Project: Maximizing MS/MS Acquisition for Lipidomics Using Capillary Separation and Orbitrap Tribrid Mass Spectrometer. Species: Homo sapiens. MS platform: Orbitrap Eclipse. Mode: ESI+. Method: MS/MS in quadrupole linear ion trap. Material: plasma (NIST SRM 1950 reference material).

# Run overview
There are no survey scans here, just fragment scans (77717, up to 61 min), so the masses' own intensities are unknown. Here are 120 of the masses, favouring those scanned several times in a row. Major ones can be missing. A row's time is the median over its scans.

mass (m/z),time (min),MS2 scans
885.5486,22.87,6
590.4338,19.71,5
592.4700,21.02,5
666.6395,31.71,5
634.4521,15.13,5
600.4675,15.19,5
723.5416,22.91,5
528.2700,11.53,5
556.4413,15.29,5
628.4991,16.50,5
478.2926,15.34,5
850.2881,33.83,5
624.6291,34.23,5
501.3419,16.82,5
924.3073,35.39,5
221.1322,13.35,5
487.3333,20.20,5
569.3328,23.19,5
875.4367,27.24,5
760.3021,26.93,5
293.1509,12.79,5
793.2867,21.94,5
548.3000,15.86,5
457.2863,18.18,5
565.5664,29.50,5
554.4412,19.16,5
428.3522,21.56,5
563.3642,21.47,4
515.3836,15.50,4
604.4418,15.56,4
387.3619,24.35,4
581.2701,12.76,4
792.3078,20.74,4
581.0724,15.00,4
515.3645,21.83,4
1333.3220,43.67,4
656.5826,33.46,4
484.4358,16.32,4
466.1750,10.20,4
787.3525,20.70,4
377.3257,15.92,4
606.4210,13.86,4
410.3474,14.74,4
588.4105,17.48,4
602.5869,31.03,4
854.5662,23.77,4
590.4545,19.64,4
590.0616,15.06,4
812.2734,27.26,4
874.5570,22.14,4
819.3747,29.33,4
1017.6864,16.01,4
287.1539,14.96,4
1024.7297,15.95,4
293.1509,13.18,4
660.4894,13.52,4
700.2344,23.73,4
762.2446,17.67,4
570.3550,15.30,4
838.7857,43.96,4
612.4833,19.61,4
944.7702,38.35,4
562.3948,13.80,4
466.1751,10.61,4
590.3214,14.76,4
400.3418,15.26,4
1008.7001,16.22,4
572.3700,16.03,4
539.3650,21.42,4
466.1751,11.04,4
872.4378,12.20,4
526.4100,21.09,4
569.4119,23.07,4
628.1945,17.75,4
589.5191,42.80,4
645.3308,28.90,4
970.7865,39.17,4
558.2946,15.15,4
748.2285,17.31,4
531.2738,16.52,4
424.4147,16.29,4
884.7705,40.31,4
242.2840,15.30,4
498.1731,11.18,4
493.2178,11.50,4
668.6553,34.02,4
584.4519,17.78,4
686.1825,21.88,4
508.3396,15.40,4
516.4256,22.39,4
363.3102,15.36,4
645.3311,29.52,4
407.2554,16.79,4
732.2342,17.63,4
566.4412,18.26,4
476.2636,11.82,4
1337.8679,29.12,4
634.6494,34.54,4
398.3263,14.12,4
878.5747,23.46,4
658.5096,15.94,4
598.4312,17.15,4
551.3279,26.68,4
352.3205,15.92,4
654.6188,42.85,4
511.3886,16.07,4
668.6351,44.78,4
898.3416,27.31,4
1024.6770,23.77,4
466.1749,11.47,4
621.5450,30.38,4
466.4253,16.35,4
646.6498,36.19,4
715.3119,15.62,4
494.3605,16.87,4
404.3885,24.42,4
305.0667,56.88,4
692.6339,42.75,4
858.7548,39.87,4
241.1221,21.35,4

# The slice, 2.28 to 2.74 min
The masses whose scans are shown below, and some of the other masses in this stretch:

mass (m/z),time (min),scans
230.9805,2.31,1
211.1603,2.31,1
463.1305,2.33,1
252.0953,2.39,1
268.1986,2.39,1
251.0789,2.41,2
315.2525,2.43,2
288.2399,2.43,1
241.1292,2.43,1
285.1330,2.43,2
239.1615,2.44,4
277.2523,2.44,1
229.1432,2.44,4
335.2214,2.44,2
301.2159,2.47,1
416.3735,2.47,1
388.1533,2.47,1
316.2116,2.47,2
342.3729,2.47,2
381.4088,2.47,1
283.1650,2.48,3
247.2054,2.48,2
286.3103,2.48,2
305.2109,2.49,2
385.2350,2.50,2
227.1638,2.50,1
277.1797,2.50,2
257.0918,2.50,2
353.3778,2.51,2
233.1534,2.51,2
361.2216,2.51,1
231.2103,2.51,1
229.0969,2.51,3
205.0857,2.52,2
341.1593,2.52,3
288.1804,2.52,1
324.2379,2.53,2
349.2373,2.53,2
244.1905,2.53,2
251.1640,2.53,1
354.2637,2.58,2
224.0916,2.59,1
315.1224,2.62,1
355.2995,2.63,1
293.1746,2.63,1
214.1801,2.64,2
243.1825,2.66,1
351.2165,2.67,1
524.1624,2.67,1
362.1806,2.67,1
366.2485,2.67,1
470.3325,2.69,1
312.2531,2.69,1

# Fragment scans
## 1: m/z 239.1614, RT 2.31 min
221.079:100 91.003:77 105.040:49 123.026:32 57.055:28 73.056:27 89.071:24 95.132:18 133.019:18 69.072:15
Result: No confident match or formula.

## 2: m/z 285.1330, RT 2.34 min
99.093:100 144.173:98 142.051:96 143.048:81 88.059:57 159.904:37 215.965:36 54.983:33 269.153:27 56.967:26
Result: No confident match or formula.

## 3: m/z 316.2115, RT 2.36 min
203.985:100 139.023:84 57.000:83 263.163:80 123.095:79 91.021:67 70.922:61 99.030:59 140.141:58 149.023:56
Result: Unassigned.

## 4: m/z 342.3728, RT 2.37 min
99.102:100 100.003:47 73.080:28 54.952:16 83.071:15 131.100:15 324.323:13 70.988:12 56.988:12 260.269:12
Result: Not annotated.

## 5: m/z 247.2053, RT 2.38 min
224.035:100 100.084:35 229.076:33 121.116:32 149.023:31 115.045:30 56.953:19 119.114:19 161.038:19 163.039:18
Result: Unassigned.

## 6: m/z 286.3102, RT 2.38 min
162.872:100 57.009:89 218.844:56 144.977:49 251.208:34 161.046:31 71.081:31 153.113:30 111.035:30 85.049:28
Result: Not annotated.

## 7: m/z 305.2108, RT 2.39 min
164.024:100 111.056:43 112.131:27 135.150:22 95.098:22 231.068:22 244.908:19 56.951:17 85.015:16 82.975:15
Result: Best ion formula, uncertain: C19H29O3+. This scan alone may not settle the call. Some main peaks are unassigned, so the spectrum may be mixed.

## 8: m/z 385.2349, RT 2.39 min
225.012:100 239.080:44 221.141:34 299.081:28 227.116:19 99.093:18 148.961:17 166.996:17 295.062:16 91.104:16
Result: Ion formula C22H34NaO4+; adduct and structure open. Another ion of the same compound would help confirm this. Some main peaks are unassigned, so the spectrum may be mixed.

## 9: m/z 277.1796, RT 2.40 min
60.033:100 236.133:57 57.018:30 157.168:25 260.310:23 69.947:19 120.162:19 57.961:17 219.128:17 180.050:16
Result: Best ion formula, uncertain: C17H25O3+. This scan alone may not settle the call. Some main peaks are unassigned, so the spectrum may be mixed.

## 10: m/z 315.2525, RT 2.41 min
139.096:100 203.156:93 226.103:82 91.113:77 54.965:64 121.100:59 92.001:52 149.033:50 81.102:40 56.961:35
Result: No annotation.

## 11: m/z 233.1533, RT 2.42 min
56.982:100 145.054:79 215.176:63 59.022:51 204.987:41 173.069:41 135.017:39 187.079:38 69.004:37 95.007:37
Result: Best ion formula, uncertain: C15H21O2+. This scan alone may not settle the call. Some main peaks are unassigned, so the spectrum may be mixed.

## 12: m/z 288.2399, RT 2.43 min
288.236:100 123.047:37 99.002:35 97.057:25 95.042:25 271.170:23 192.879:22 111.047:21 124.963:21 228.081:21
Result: No annotation.

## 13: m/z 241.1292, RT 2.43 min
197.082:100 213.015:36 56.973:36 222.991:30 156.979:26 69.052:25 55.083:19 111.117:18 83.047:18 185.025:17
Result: Unassigned.

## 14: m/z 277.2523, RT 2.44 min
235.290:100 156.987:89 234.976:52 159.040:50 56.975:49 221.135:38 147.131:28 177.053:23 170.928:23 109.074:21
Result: Unknown.

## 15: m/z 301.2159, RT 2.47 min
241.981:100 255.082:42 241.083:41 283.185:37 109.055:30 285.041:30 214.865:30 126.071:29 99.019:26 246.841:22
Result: Unassigned.

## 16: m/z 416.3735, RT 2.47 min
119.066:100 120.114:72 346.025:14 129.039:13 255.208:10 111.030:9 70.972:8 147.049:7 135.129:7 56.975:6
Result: Best ion formula, uncertain: C24H50NO4+. Some main peaks are unassigned, so the spectrum may be mixed.

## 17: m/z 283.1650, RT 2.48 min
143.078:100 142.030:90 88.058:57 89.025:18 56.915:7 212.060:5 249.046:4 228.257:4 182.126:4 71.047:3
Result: Best ion formula, uncertain: C14H23N2O4+. This scan alone may not settle the call. Some main peaks are unassigned, so the spectrum may be mixed.

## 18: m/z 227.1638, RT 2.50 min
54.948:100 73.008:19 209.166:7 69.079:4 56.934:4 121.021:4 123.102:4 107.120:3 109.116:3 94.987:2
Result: Best ion formula, uncertain: C13H23O3+. This scan alone may not settle the call. Some main peaks are unassigned, so the spectrum may be mixed.

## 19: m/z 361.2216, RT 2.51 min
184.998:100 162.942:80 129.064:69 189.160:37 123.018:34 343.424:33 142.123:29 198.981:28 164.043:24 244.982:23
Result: Unknown.

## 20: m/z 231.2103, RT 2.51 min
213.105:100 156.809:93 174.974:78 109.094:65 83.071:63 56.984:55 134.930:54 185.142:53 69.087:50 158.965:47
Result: Unknown.

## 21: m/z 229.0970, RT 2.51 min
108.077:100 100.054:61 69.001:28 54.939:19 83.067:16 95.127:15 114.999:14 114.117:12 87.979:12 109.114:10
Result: Precursor loses C5H7NO3 to 100.054.

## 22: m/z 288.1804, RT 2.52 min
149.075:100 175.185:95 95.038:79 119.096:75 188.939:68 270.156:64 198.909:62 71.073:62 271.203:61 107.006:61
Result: Not annotated.

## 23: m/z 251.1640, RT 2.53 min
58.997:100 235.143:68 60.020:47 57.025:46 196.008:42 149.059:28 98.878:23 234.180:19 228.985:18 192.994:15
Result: Best ion formula, uncertain: C15H23O3+. Another ion of the same compound would help confirm this. Some main peaks are unassigned, so the spectrum may be mixed.

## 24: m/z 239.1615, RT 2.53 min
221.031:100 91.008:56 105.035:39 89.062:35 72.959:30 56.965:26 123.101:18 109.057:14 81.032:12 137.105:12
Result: Unassigned.

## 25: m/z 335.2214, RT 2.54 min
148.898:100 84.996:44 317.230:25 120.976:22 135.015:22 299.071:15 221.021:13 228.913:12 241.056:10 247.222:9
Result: Best ion formula, uncertain: C20H31O4+.

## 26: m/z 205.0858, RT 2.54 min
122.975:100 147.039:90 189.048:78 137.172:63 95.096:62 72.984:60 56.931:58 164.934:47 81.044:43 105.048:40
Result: Best ion formula, uncertain: C12H13O3+. This scan alone may not settle the call. Some main peaks are unassigned, so the spectrum may be mixed.

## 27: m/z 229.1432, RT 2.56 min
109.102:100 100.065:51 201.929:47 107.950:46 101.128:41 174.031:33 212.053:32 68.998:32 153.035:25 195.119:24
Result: Best ion formula, uncertain: C12H21O4+. Another ion of the same compound would help confirm this. Some main peaks are unassigned, so the spectrum may be mixed.

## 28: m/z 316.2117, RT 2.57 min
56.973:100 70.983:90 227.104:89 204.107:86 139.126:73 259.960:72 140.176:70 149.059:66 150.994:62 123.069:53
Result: No annotation.

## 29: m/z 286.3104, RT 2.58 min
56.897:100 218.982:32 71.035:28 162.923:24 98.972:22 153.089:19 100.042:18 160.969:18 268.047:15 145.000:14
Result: Best ion formula, uncertain: C18H40NO+. Some main peaks are unassigned, so the spectrum may be mixed.

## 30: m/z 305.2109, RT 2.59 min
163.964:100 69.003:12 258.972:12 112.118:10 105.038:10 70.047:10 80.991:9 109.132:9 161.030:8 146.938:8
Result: Best ion formula, uncertain: C19H29O3+. Some main peaks are unassigned, so the spectrum may be mixed.

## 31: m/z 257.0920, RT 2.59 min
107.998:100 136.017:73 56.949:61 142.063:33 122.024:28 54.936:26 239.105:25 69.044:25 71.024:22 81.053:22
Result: Unassigned.

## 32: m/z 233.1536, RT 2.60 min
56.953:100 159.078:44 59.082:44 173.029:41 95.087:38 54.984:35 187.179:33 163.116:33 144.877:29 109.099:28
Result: Best ion formula, uncertain: C15H21O2+. Some main peaks are unassigned, so the spectrum may be mixed.

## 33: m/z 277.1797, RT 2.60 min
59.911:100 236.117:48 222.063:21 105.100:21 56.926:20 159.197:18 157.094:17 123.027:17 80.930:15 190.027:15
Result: Best ion formula, uncertain: C17H25O3+. This scan alone may not settle the call. Some main peaks are unassigned, so the spectrum may be mixed.

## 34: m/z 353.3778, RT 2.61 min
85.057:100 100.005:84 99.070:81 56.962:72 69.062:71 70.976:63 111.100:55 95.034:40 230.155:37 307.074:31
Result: Unknown.

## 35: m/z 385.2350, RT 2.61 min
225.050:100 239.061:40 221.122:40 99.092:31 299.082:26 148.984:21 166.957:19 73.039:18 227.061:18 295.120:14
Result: Best ion formula, uncertain: C22H34NaO4+. Another ion of the same compound would help confirm this. Some main peaks are unassigned, so the spectrum may be mixed.

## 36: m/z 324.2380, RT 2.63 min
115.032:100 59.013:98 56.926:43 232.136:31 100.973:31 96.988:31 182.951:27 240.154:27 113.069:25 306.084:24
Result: Unassigned.

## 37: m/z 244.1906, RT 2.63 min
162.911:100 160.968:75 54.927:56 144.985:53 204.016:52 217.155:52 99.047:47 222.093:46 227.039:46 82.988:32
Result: Best ion formula, uncertain: C13H26NO3+. Some main peaks are unassigned, so the spectrum may be mixed.

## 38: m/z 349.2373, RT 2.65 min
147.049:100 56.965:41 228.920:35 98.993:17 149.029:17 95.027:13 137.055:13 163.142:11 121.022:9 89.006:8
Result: Best ion formula, uncertain: C21H33O4+. Some main peaks are unassigned, so the spectrum may be mixed.

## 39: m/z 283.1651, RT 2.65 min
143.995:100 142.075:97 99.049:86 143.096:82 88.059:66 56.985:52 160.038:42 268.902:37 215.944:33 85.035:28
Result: Best ion formula, uncertain: C14H23N2O4+. This scan alone may not settle the call. Some main peaks are unassigned, so the spectrum may be mixed.

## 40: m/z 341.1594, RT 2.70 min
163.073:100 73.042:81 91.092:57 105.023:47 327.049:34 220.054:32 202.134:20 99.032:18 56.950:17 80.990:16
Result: No confident match or formula.

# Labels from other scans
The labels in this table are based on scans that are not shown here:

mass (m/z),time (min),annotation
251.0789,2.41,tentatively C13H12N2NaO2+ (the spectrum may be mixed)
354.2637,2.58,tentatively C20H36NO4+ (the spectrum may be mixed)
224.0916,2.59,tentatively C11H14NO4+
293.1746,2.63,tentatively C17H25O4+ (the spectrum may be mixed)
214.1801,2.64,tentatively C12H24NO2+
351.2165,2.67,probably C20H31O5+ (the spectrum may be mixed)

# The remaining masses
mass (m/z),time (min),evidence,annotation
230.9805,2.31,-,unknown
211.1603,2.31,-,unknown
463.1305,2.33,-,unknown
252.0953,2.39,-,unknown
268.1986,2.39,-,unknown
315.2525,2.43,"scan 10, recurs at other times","unknown (perhaps background, or a peak's tail)"
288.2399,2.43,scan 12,unknown
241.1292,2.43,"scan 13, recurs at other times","unknown (perhaps background, or a peak's tail)"
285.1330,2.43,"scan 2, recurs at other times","unknown (perhaps background, or a peak's tail)"
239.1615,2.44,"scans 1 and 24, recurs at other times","unknown (perhaps background, or a peak's tail)"
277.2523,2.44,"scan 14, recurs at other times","unknown (perhaps background, or a peak's tail)"
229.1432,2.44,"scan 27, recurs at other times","tentatively C12H21O4+ (the spectrum may be mixed) (perhaps background, or a peak's tail)"
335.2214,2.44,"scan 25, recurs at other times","tentatively C20H31O4+ (perhaps background, or a peak's tail)"
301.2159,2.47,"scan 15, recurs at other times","unknown (perhaps background, or a peak's tail)"
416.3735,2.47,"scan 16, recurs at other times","tentatively C24H50NO4+ (the spectrum may be mixed) (perhaps background, or a peak's tail)"
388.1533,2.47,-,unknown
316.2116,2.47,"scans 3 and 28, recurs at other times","unknown (perhaps background, or a peak's tail)"
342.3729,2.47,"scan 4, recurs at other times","unknown (perhaps background, or a peak's tail)"
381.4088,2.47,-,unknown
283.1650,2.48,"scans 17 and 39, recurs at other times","tentatively C14H23N2O4+ (the spectrum may be mixed) (perhaps background, or a peak's tail)"
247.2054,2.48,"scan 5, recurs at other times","unknown (perhaps background, or a peak's tail)"
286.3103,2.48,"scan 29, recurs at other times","tentatively C18H40NO+ (the spectrum may be mixed) (perhaps background, or a peak's tail)"
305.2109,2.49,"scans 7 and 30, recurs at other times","tentatively C19H29O3+ (the spectrum may be mixed) (perhaps background, or a peak's tail)"
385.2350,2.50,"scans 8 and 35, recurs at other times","probably C22H34NaO4+ (the spectrum may be mixed) (perhaps background, or a peak's tail)"
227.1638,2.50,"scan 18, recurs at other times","tentatively C13H23O3+ (the spectrum may be mixed) (perhaps background, or a peak's tail)"
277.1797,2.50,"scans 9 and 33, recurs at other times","tentatively C17H25O3+ (the spectrum may be mixed) (perhaps background, or a peak's tail)"
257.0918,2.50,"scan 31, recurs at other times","unknown (perhaps background, or a peak's tail)"
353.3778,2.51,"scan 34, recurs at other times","unknown (perhaps background, or a peak's tail)"
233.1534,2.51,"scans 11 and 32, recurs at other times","tentatively C15H21O2+ (the spectrum may be mixed) (perhaps background, or a peak's tail)"
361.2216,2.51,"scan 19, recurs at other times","unknown (perhaps background, or a peak's tail)"
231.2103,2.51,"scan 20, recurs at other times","unknown (perhaps background, or a peak's tail)"
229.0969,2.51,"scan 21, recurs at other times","unknown (perhaps background, or a peak's tail)"
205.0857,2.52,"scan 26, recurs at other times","tentatively C12H13O3+ (the spectrum may be mixed) (perhaps background, or a peak's tail)"
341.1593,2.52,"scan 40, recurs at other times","unknown (perhaps background, or a peak's tail)"
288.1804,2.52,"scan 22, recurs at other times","unknown (perhaps background, or a peak's tail)"
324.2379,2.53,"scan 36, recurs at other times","unknown (perhaps background, or a peak's tail)"
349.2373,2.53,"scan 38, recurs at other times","tentatively C21H33O4+ (the spectrum may be mixed) (perhaps background, or a peak's tail)"
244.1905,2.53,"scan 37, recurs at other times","tentatively C13H26NO3+ (the spectrum may be mixed) (perhaps background, or a peak's tail)"
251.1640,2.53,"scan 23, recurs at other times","tentatively C15H23O3+ (the spectrum may be mixed) (perhaps background, or a peak's tail)"
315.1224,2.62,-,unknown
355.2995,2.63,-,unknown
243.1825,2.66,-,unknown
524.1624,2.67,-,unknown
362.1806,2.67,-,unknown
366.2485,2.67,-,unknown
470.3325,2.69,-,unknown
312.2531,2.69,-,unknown